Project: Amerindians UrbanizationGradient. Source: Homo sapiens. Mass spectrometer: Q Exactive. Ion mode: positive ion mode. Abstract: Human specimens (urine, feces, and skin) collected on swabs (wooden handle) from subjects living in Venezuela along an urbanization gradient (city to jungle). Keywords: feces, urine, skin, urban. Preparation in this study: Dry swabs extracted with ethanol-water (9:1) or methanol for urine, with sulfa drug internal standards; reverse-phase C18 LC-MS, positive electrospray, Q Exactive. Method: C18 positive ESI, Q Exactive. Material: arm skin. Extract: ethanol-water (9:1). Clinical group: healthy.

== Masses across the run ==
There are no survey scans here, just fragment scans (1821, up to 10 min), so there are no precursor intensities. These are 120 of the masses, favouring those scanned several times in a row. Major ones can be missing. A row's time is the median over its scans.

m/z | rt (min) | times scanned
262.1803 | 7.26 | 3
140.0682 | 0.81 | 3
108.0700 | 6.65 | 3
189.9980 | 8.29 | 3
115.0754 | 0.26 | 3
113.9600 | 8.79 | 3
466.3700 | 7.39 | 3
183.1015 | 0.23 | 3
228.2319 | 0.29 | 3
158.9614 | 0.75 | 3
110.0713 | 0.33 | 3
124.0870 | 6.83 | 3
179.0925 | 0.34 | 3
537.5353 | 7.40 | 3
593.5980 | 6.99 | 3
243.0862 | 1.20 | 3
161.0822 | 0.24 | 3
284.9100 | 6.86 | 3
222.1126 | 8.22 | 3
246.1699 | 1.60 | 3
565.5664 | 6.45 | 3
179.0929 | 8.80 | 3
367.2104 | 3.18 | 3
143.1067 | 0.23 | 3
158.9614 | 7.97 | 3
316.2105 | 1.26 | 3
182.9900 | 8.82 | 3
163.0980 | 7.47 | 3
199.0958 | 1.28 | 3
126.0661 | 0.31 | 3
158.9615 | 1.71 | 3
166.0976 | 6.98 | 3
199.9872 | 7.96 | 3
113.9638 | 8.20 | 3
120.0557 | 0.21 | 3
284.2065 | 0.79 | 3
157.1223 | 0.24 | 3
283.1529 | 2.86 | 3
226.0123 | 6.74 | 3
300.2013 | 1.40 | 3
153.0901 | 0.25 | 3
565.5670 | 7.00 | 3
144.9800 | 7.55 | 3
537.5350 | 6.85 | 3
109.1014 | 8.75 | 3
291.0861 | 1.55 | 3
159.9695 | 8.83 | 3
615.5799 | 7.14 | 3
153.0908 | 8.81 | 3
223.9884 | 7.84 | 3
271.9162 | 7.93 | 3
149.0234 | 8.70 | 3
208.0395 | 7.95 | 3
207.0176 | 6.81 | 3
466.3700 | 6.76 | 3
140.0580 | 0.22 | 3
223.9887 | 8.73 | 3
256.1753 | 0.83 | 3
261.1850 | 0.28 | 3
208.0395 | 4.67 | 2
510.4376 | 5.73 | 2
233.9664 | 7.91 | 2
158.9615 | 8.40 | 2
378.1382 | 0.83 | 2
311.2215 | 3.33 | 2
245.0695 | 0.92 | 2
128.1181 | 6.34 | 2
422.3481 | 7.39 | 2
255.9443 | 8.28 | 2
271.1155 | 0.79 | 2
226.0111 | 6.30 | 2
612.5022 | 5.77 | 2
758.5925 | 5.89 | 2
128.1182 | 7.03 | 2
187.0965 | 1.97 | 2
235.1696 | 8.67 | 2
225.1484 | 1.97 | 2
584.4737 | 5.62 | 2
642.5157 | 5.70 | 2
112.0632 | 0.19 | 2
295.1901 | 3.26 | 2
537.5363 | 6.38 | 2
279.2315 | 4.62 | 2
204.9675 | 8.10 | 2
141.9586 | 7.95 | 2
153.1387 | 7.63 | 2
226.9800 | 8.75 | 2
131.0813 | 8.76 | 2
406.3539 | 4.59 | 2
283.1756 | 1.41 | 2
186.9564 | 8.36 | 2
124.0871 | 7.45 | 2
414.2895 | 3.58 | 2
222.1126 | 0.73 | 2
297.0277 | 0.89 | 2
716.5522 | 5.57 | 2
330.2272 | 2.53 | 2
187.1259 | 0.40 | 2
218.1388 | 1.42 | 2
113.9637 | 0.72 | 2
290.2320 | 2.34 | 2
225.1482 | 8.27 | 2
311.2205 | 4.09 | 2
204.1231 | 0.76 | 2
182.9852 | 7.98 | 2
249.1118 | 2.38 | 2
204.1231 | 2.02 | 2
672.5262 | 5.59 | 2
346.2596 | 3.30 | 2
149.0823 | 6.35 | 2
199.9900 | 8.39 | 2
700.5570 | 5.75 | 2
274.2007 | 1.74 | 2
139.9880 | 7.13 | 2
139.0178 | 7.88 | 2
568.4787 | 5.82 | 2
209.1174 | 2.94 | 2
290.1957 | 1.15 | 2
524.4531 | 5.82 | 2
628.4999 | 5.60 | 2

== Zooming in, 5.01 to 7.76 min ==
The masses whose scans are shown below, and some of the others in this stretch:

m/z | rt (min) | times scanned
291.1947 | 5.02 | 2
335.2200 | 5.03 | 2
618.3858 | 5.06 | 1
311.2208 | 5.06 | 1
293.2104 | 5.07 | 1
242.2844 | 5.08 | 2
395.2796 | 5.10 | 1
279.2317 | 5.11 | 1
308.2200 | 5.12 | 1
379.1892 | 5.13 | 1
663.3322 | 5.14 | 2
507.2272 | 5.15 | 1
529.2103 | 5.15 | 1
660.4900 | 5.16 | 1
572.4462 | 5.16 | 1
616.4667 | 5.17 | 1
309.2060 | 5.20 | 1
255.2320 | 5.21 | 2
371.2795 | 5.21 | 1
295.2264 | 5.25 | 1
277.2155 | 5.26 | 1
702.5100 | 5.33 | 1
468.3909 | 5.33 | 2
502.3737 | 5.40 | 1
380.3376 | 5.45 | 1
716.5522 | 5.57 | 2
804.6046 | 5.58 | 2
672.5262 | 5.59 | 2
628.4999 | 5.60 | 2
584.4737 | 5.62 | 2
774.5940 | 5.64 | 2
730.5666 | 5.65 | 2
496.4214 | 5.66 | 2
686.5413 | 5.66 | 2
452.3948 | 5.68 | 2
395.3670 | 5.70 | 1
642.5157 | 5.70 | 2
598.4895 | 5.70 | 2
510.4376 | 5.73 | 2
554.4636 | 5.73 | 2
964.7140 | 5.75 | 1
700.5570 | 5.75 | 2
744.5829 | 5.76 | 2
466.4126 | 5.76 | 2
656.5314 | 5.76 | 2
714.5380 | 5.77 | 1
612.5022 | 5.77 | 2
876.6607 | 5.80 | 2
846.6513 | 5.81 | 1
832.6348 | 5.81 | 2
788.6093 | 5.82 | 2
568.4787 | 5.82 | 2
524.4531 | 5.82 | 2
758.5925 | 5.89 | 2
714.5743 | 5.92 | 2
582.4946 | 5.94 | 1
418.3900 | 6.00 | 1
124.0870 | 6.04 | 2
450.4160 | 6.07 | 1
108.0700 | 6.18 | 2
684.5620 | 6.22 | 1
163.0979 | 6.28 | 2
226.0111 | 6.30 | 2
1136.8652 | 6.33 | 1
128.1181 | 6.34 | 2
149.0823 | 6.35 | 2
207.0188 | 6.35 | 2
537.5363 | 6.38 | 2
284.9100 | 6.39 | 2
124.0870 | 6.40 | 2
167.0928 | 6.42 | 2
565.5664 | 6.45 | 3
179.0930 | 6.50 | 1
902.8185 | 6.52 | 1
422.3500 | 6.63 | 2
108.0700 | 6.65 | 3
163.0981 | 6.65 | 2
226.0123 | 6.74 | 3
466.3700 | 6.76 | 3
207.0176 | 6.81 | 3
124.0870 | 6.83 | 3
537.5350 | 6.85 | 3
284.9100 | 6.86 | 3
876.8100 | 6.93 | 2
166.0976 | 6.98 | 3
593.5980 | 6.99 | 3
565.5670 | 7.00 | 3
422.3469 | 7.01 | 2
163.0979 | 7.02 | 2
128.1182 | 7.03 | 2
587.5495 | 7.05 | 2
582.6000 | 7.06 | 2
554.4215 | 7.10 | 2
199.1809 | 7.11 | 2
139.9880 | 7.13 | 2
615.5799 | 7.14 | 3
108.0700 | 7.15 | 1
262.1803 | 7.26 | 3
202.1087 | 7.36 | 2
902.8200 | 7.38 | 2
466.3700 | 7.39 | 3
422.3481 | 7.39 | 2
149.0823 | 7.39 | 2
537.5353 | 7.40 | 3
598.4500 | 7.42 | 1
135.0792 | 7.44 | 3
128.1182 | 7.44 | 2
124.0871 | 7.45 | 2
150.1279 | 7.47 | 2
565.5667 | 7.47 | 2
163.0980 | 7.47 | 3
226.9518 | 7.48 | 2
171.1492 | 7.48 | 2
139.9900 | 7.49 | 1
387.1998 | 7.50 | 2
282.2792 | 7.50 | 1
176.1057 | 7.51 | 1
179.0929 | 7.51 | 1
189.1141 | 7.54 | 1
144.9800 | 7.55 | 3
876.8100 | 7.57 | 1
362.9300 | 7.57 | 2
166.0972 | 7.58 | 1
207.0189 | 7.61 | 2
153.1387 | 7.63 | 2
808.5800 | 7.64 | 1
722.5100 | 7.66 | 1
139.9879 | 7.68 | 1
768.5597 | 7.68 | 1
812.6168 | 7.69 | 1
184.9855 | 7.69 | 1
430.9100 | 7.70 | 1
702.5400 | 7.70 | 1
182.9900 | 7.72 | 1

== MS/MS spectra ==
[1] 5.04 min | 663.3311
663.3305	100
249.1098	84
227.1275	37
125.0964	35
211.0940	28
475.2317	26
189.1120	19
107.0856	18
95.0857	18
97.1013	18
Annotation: Fragments with one fitting formula: 125.0964 C8H13O+, 107.0856 C8H11+, 97.1013 C7H13+, 95.0857 C7H11+.

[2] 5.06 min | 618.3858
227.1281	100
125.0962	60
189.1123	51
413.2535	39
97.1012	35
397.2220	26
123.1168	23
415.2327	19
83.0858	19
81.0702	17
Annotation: Tentative composition C31H56NO11+.

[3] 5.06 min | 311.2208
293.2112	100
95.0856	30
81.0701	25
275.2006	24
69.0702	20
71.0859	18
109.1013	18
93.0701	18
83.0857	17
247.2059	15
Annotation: Composition C18H31O4+; not identified further.

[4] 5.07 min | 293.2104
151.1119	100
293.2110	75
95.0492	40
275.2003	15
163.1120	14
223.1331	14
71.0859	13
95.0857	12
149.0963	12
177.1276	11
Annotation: Fragment formulas: 275.2003 C18H27O2+, 151.1119 C10H15O+, 95.0492 C6H7O+. Composition C18H29O3+; not identified further.

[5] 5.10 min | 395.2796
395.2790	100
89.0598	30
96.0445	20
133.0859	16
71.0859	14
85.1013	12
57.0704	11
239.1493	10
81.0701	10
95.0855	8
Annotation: Composition C23H39O5+; not identified further. This scan alone may not settle the call.

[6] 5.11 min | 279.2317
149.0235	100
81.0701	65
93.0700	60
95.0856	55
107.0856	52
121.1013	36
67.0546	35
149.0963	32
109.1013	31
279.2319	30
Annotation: Composition C18H31O2+; not identified further.

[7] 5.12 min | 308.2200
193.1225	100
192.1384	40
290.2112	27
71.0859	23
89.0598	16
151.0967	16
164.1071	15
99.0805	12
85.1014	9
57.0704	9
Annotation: C18H30NO3+; most likely C18H29NO3 as [M+H]+. No structure assigned.

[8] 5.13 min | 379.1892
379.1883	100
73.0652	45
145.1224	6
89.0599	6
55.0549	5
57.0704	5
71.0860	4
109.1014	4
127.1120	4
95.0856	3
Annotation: Tentative composition C22H28NaO4+. This scan alone may not settle the call.

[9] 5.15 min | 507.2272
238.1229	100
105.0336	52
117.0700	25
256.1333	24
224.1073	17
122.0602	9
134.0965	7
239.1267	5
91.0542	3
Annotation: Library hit: Asperphenamate; C32H30N2O4; [M+H]+; O=C(NC(COC(=O)C(Cc1ccccc1)NC(=O)c1ccccc1)Cc1ccccc1)c1ccccc1. Stereochemistry is not determined.

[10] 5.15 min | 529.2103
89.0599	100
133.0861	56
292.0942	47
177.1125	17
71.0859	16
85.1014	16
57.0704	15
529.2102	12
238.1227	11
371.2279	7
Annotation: Comes out with scan 9, and together they fit one molecule, C32H30N2O4, as [M+H]+ there and [M+Na]+ here. Assigned ions: 292.0942 C16H15NNaO3+, 71.0859 C5H11+. [M+Na]+ of C32H30N2O4; best candidate, uncertain: Asperphenamate, O=C(NC(COC(=O)C(Cc1ccccc1)NC(=O)c1ccccc1)Cc1ccccc1)c1ccccc1.
Ranked candidates for C32H30N2O4 [M+Na]+: Asperphenamate, O=C(NC(COC(=O)C(Cc1ccccc1)NC(=O)c1ccccc1)Cc1ccccc1)c1ccccc1, p=0.57; none of these, p=0.43

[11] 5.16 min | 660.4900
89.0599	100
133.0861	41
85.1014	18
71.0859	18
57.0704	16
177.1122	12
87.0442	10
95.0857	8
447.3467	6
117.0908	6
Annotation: Tentatively CCCCCCCCCCOCCOCCOCCOCCOCCOCCOCCOCCOCCOCCOCCO or a related isomer (C32H66O12, [M+NH4]+). Class: Organooxygen compounds.

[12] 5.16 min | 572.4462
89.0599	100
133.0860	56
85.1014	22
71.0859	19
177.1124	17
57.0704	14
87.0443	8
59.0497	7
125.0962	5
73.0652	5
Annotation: Fragments with one fitting formula: 89.0599 C4H9O2+, 87.0443 C4H7O2+, 85.1014 C6H13+, 71.0859 C5H11+, 57.0704 C4H9+.

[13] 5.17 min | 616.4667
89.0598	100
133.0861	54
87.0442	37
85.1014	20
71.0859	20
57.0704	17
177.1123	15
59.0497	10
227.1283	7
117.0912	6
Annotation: C30H66NO11+; most likely C30H62O11 as [M+NH4]+. No structure assigned. Class: Organooxygen compounds.
Ranked candidates for C30H62O11 [M+NH4]+: CCCCCCCCCCOCCOCCOCCOCCOCCOCCOCCOCCOCCOCCO, p=0.46; none of these, p=0.54

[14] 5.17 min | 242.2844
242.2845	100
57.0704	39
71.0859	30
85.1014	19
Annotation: Composition C16H36N+; not identified further. Class: Organonitrogen compounds.

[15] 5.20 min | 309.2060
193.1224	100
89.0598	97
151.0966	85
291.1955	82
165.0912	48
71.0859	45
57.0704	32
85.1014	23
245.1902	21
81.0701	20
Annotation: Peaks explained: 291.1955 C18H27O3+, 193.1224 C12H17O2+, 165.0912 C10H13O2+, 151.0966 C6H15O4+. Composition C18H29O4+; not identified further.

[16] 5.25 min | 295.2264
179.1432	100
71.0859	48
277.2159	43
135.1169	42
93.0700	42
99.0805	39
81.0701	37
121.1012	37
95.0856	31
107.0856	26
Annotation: Peaks explained: 277.2159 C18H29O2+, 179.1432 C12H19O+, 135.1169 C10H15+, 71.0859 C5H11+. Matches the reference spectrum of FA 18:3;O: C18H30O3, ion [M+H]+. Only the carbons, unsaturation and extra oxygens of the chain are known.

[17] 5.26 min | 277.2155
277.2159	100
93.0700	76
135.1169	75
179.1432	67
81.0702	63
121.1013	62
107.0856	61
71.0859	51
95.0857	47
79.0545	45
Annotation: Appears at about the same time as scan 16, and the two masses fit one molecule, C18H30O3, as [M+H]+ there and [M+H-H2O]+ here. So this ion is probably C18H29O2+.

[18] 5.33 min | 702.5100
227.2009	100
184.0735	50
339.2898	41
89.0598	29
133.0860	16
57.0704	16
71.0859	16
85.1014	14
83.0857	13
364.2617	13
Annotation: Level 3: PC 30:2 | C38H72NO8P | [M+H]+. Sum composition; the individual chains are not resolved.

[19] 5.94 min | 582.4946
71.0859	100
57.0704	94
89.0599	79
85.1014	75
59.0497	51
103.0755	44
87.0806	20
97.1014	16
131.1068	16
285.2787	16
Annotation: C31H68NO8+; most likely C31H64O8 as [M+NH4]+. No structure assigned.
Ranked candidates for C31H64O8 [M+NH4]+: CCCCCCCCCCCCCOCC(C)OCC(C)OCC(C)OCC(C)OCCOCCOCCO, p=0.11; CCCCCCCCCCCCCOCCOCC(C)OCC(C)OCC(C)OCC(C)OCCOCCO (in silico), p=0.09; none of these, p=0.80

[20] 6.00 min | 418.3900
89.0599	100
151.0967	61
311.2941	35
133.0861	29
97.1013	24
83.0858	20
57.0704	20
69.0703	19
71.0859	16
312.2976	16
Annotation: Fragment formulas: 151.0967 C6H15O4+, 97.1013 C7H13+, 83.0858 C6H11+, 57.0704 C4H9+. C24H52NO4+; most likely C24H48O4 as [M+NH4]+. No structure assigned. Class: Organooxygen compounds.
Ranked candidates for C24H48O4 [M+NH4]+: 2-[2-[2-[(Z)-octadec-9-enoxy]ethoxy]ethoxy]ethanol, CCCCCCCCC=CCCCCCCCCOCCOCCOCCO, p=0.44; none of these, p=0.56

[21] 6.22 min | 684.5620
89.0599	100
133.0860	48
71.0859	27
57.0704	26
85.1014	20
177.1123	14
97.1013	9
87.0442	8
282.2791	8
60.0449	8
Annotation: Composition C36H78NO10+; not identified further. Class: Organooxygen compounds.

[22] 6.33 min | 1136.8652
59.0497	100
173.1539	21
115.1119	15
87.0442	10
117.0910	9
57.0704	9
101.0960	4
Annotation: Fragments with one fitting formula: 173.1539 C10H21O2+, 115.1119 C7H15O+, 87.0442 C4H7O2+, 59.0497 C3H7O+, 57.0704 C4H9+.

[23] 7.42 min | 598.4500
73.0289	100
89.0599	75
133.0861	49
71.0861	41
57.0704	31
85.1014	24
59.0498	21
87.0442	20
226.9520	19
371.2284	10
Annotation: Fragments with one fitting formula: 133.0861 C6H13O3+, 89.0599 C4H9O2+, 73.0289 C3H5O2+, 71.0861 C5H11+, 57.0704 C4H9+. Candidate ion formulas, none certain: C30H64NO10+ 0.09.

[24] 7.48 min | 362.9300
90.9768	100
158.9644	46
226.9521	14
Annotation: Likely salt cluster ion.

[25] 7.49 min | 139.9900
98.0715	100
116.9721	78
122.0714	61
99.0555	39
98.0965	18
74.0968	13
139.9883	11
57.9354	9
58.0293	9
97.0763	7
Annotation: No confident match or formula.

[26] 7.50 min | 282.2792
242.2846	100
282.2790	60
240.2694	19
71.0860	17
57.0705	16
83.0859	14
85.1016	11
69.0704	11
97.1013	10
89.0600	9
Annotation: Losses from the precursor: C2H2O to 240.2694. Fragments: 240.2694 C16H34N+, 71.0860 C5H11+. Tentative composition C18H36NO+. May be an in-source fragment.

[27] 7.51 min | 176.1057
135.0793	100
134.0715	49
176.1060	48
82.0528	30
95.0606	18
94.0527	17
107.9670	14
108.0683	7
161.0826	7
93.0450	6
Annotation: No annotation.

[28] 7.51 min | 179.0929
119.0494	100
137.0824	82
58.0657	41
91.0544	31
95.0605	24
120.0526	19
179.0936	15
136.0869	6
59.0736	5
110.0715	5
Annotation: Losses from the precursor: C2H2O to 137.0824. Assigned product ions: 137.0824 C6H9N4+, 95.0605 C5H7N2+, 58.0657 C3H8N+. Composition C8H11N4O+; not identified further.

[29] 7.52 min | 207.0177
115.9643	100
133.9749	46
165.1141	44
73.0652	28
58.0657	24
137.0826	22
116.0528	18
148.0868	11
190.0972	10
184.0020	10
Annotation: Likely inorganic or metal-containing ion. This scan alone may not settle the call.

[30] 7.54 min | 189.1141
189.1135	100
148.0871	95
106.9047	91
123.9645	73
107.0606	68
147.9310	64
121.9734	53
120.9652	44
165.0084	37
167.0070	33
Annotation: Tentative composition C10H13N4+. The call may need more than this one scan. Some main peaks are unassigned, so the spectrum may be mixed.

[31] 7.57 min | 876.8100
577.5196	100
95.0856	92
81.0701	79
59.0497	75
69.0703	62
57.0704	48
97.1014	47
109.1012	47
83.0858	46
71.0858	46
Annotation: Fragments with one fitting formula: 95.0856 C7H11+, 81.0701 C6H9+, 69.0703 C5H9+, 59.0497 C3H7O+, 57.0704 C4H9+.

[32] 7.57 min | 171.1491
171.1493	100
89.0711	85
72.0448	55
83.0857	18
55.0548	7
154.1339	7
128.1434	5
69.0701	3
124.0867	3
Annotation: C9H19N2O+; most likely C9H18N2O as [M+H]+. No structure assigned.
Ranked candidates for C9H18N2O [M+H]+: 3-Cyclohexyl-1,1-dimethylurea, CN(C)C(=O)NC1CCCCC1, p=0.28; none of these, p=0.72

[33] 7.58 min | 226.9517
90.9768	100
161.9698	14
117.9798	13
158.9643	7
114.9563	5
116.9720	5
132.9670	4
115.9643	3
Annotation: Likely salt cluster ion.

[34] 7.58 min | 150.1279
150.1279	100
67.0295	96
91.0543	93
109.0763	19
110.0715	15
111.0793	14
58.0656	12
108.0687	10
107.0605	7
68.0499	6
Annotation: Losses from the precursor: C3H9N to 91.0543. Composition C10H16N+; not identified further.

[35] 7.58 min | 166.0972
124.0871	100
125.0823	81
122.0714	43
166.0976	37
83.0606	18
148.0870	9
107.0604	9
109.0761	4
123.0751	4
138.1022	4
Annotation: Losses from the precursor: C2H2O to 124.0871. C8H12N3O+; most likely C8H11N3O as [M+H]+. No structure assigned.
Ranked candidates for C8H11N3O [M+H]+: N-[(2-methylpyrimidin-4-yl)methyl]acetamide, CC(=O)NCc1ccnc(C)n1, p=0.05; CC(=O)Cc1cnc(C)nc1N (in silico), p=0.05; Cc1ncc(CCC=O)c(N)n1 (in silico), p=0.03; none of these, p=0.87

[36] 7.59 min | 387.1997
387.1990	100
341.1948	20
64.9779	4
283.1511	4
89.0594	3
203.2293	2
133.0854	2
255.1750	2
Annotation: Losses from the precursor: CH2O2 to 341.1948. Tentative composition C17H32NaO8+. Another ion of the same compound would help confirm this.

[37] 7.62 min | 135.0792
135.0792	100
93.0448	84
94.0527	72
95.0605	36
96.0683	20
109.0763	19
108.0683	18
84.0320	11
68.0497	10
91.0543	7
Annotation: Losses from the precursor: HCN to 108.0683. Fragments with one fitting formula: 95.0605 C5H7N2+, 93.0448 C5H5N2+, 91.0543 C7H7+, 68.0497 C4H6N+.

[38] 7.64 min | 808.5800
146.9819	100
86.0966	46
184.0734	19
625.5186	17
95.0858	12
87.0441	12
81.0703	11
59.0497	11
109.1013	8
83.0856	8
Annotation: Tentative composition C44H84NNaO8P+.

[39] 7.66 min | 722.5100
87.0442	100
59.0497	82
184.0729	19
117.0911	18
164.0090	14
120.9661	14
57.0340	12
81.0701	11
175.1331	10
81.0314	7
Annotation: A weak lead: PE O-34:3, C39H74NO7P, [M+Na]+. This scan alone may not settle the call.

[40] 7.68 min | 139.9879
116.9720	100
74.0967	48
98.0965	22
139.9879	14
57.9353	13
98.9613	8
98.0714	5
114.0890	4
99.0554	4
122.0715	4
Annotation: Probably not a sample metabolite as such: nickel adduct ion, NiC4H6N2+.

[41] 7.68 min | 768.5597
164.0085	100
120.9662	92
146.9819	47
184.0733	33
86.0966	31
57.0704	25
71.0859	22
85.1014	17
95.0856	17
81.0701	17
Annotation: Fragments with one fitting formula: 95.0856 C7H11+, 86.0966 C5H12N+, 85.1014 C6H13+, 71.0859 C5H11+, 57.0704 C4H9+.

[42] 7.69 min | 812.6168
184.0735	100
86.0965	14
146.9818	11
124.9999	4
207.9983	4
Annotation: Lipid PC 38:3 (C46H86NO8P, [M+H]+); chains and positions are not fixed.

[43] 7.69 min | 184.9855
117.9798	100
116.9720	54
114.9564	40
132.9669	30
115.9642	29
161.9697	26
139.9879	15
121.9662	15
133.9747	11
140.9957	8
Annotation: Likely inorganic or metal-containing ion.

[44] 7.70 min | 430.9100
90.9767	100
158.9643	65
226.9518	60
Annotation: Likely salt cluster ion.

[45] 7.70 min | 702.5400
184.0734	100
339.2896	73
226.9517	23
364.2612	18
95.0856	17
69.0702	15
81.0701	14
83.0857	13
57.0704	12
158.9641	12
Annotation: Tentative composition C39H77NO7P+.

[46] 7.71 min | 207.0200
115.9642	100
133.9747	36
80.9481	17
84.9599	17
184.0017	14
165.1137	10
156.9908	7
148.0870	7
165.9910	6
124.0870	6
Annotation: Likely inorganic or metal-containing ion. This scan alone may not settle the call.

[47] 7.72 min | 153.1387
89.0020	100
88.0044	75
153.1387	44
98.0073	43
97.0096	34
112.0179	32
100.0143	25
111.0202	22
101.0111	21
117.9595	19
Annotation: Composition C9H17N2+; not identified further. This scan alone may not settle the call. Some main peaks are unassigned, so the spectrum may be mixed.

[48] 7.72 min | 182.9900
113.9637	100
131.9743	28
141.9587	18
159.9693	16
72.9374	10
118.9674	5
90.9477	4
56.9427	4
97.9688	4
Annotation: Likely inorganic or metal-containing ion.

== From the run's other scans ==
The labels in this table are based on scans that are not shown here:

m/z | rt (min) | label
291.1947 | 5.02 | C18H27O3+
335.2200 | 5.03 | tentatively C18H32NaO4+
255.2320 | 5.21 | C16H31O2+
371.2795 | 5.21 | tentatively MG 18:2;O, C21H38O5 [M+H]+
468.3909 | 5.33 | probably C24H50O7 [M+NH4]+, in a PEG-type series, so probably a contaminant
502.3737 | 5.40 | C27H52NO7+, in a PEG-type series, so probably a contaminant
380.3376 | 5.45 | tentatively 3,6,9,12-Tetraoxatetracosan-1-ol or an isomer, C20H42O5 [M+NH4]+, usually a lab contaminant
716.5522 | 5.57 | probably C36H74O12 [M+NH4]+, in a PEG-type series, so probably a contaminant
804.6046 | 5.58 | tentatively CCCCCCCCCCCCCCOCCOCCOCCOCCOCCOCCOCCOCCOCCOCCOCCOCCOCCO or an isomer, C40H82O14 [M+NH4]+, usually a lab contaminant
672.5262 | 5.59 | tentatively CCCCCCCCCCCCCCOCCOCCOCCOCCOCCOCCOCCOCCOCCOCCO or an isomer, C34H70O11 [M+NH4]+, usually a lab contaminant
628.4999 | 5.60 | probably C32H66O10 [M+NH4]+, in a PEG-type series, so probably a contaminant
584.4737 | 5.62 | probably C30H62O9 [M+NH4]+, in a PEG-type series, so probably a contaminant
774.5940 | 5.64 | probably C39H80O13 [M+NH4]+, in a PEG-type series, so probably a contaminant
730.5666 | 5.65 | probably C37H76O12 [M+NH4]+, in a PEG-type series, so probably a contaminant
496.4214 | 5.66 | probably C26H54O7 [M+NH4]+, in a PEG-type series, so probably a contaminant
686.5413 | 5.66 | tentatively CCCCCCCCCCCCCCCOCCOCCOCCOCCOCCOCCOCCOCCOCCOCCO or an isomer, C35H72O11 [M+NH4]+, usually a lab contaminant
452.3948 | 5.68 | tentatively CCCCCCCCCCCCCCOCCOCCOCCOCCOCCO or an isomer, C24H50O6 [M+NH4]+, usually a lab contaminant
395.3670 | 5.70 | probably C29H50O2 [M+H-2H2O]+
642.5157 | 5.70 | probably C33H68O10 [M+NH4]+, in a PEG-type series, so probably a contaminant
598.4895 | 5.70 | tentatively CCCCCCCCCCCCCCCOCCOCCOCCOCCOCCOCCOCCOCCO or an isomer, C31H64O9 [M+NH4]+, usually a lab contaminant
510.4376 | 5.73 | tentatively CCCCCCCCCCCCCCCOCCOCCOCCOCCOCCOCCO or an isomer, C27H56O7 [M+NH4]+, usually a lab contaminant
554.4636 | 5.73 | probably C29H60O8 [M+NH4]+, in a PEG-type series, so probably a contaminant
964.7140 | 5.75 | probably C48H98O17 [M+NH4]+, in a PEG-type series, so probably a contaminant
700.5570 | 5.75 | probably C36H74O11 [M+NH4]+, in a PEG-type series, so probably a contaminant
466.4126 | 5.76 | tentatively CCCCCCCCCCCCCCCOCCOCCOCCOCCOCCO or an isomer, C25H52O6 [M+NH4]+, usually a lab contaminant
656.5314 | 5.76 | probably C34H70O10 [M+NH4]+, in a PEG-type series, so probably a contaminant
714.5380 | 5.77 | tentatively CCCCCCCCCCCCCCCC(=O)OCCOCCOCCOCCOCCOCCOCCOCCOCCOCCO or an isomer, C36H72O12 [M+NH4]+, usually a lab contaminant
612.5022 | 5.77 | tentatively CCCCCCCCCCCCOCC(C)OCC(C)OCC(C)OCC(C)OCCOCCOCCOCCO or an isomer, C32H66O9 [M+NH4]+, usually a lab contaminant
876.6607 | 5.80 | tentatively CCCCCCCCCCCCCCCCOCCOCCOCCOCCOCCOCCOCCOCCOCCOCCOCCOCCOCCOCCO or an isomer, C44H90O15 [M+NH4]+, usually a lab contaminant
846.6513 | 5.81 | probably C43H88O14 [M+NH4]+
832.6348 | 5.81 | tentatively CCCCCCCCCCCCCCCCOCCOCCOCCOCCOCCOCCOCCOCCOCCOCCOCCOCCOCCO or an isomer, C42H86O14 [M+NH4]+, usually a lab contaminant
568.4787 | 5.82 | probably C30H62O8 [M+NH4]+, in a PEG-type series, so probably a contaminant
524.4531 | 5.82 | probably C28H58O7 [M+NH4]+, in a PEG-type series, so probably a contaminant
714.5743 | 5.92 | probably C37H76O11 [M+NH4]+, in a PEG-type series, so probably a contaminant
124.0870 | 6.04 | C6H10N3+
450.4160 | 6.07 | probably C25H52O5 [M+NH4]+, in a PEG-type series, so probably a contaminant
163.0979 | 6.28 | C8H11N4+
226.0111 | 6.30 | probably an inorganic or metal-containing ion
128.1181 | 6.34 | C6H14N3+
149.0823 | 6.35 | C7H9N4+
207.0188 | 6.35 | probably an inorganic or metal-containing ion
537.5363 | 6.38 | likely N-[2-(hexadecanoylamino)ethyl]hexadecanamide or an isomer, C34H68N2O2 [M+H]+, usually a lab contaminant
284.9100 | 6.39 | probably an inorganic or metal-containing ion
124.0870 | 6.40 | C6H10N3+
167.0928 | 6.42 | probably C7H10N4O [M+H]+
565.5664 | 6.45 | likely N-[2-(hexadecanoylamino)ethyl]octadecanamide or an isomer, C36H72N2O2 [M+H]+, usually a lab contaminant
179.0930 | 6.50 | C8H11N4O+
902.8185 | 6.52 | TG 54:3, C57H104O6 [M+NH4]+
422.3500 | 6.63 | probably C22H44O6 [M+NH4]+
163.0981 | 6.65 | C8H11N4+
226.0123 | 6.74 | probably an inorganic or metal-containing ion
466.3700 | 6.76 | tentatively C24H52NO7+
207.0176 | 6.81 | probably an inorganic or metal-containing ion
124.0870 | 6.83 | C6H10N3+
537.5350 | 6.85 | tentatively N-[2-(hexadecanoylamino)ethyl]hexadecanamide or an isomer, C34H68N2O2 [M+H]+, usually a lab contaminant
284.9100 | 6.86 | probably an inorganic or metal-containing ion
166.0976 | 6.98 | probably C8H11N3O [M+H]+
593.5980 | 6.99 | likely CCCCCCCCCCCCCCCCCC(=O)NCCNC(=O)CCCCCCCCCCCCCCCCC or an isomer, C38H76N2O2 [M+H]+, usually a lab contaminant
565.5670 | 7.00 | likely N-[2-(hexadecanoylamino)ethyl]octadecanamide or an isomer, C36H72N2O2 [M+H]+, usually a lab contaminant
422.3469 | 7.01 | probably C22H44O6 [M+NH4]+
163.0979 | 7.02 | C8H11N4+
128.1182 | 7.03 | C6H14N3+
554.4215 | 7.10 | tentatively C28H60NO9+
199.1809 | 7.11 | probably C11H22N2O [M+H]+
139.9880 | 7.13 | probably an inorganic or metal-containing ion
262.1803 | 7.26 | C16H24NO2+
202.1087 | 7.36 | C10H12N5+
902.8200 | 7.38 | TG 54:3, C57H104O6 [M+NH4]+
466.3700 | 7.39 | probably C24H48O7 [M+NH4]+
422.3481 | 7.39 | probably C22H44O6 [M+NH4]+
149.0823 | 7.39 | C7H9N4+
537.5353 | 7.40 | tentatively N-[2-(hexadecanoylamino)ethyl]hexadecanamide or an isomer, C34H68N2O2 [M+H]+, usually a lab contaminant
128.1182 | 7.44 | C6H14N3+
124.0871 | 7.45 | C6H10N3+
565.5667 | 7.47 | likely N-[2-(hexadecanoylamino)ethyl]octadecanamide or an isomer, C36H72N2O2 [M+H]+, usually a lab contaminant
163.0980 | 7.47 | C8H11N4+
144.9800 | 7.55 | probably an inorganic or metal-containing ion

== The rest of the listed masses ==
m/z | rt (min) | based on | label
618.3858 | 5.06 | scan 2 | tentatively C31H56NO11+
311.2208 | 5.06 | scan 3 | C18H31O4+
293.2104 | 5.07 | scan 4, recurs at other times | C18H29O3+ (perhaps background, or a peak's tail)
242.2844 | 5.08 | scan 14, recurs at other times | C16H36N+ (perhaps background, or a peak's tail)
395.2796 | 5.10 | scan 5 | probably C23H39O5+
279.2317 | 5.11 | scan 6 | C18H31O2+
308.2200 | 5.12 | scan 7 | probably C18H29NO3 [M+H]+
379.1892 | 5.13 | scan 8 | tentatively C22H28NaO4+
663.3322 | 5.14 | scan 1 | unknown
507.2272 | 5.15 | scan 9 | putatively Asperphenamate, C32H30N2O4 [M+H]+
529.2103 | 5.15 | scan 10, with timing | probably [M+Na]+ of the molecule that gives 507.2272 (putatively Asperphenamate)
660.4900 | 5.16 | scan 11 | tentatively CCCCCCCCCCOCCOCCOCCOCCOCCOCCOCCOCCOCCOCCOCCO or an isomer, C32H66O12 [M+NH4]+, usually a lab contaminant
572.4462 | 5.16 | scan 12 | unknown
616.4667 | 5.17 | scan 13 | probably C30H62O11 [M+NH4]+
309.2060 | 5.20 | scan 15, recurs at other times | C18H29O4+ (perhaps background, or a peak's tail)
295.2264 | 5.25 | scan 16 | putatively FA 18:3;O, C18H30O3 [M+H]+
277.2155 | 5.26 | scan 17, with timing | probably [M+H-H2O]+ of the molecule that gives 295.2264 (putatively FA 18:3;O)
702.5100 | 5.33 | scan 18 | PC 30:2, C38H72NO8P [M+H]+
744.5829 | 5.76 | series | probably a PEG-type polymer or detergent, in a series 44.026 Da apart in neutral mass
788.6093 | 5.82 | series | probably a PEG-type polymer or detergent, in a series 44.026 Da apart in neutral mass
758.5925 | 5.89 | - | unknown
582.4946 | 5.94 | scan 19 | probably C31H64O8 [M+NH4]+, in a PEG-type series, so probably a contaminant
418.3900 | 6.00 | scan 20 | probably C24H48O4 [M+NH4]+
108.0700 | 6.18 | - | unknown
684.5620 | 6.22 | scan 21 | C36H78NO10+
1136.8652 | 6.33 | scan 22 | unknown
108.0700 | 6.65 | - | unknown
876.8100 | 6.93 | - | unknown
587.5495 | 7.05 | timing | probably [M+Na]+ of the molecule that gives 565.5670 (likely N-[2-(hexadecanoylamino)ethyl]octadecanamide or an isomer), usually a lab contaminant
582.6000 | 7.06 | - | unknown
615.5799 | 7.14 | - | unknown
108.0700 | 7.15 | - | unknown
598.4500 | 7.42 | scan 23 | unknown
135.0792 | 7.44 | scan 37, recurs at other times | unknown (perhaps background, or a peak's tail)
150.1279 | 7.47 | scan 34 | probably C10H16N+
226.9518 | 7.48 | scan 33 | probably a salt cluster ion
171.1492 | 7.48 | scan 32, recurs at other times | probably C9H18N2O [M+H]+ (perhaps background, or a peak's tail)
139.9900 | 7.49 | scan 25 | unknown
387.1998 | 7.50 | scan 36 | tentatively C17H32NaO8+
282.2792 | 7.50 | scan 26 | tentatively C18H36NO+
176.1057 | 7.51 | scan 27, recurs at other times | unknown (perhaps background, or a peak's tail)
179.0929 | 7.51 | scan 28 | C8H11N4O+
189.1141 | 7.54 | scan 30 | tentatively C10H13N4+ (the spectrum may be mixed)
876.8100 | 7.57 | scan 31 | unknown
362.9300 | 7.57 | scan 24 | probably a salt cluster ion
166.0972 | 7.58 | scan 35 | probably C8H11N3O [M+H]+
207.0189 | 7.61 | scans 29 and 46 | probably an inorganic or metal-containing ion
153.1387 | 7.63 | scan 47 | probably C9H17N2+ (the spectrum may be mixed)
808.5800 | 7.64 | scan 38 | tentatively C44H84NNaO8P+
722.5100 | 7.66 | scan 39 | tentatively PE O-34:3, C39H74NO7P [M+Na]+
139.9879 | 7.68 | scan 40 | probably a nickel adduct ion
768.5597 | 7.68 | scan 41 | unknown
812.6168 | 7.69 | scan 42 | PC 38:3, C46H86NO8P [M+H]+
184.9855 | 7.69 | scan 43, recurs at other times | probably an inorganic or metal-containing ion (perhaps background, or a peak's tail)
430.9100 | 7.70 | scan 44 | probably a salt cluster ion
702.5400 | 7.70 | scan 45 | tentatively C39H77NO7P+
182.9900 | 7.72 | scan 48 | probably an inorganic or metal-containing ion

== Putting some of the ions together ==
- At 5.15 min, 2 masses probably come from one molecule, putatively Asperphenamate (C32H30N2O4): 507.2272 [M+H]+ and 529.2103 [M+Na]+.
- At 5.25 min, 2 masses probably come from one molecule, putatively FA 18:3;O (C18H30O3): 295.2264 [M+H]+ and 277.2155 [M+H-H2O]+.
- At 7.00 min, 2 masses probably come from one molecule, likely N-[2-(hexadecanoylamino)ethyl]octadecanamide or an isomer (C36H72N2O2), usually a lab contaminant: 565.5670 [M+H]+ and 587.5495 [M+Na]+.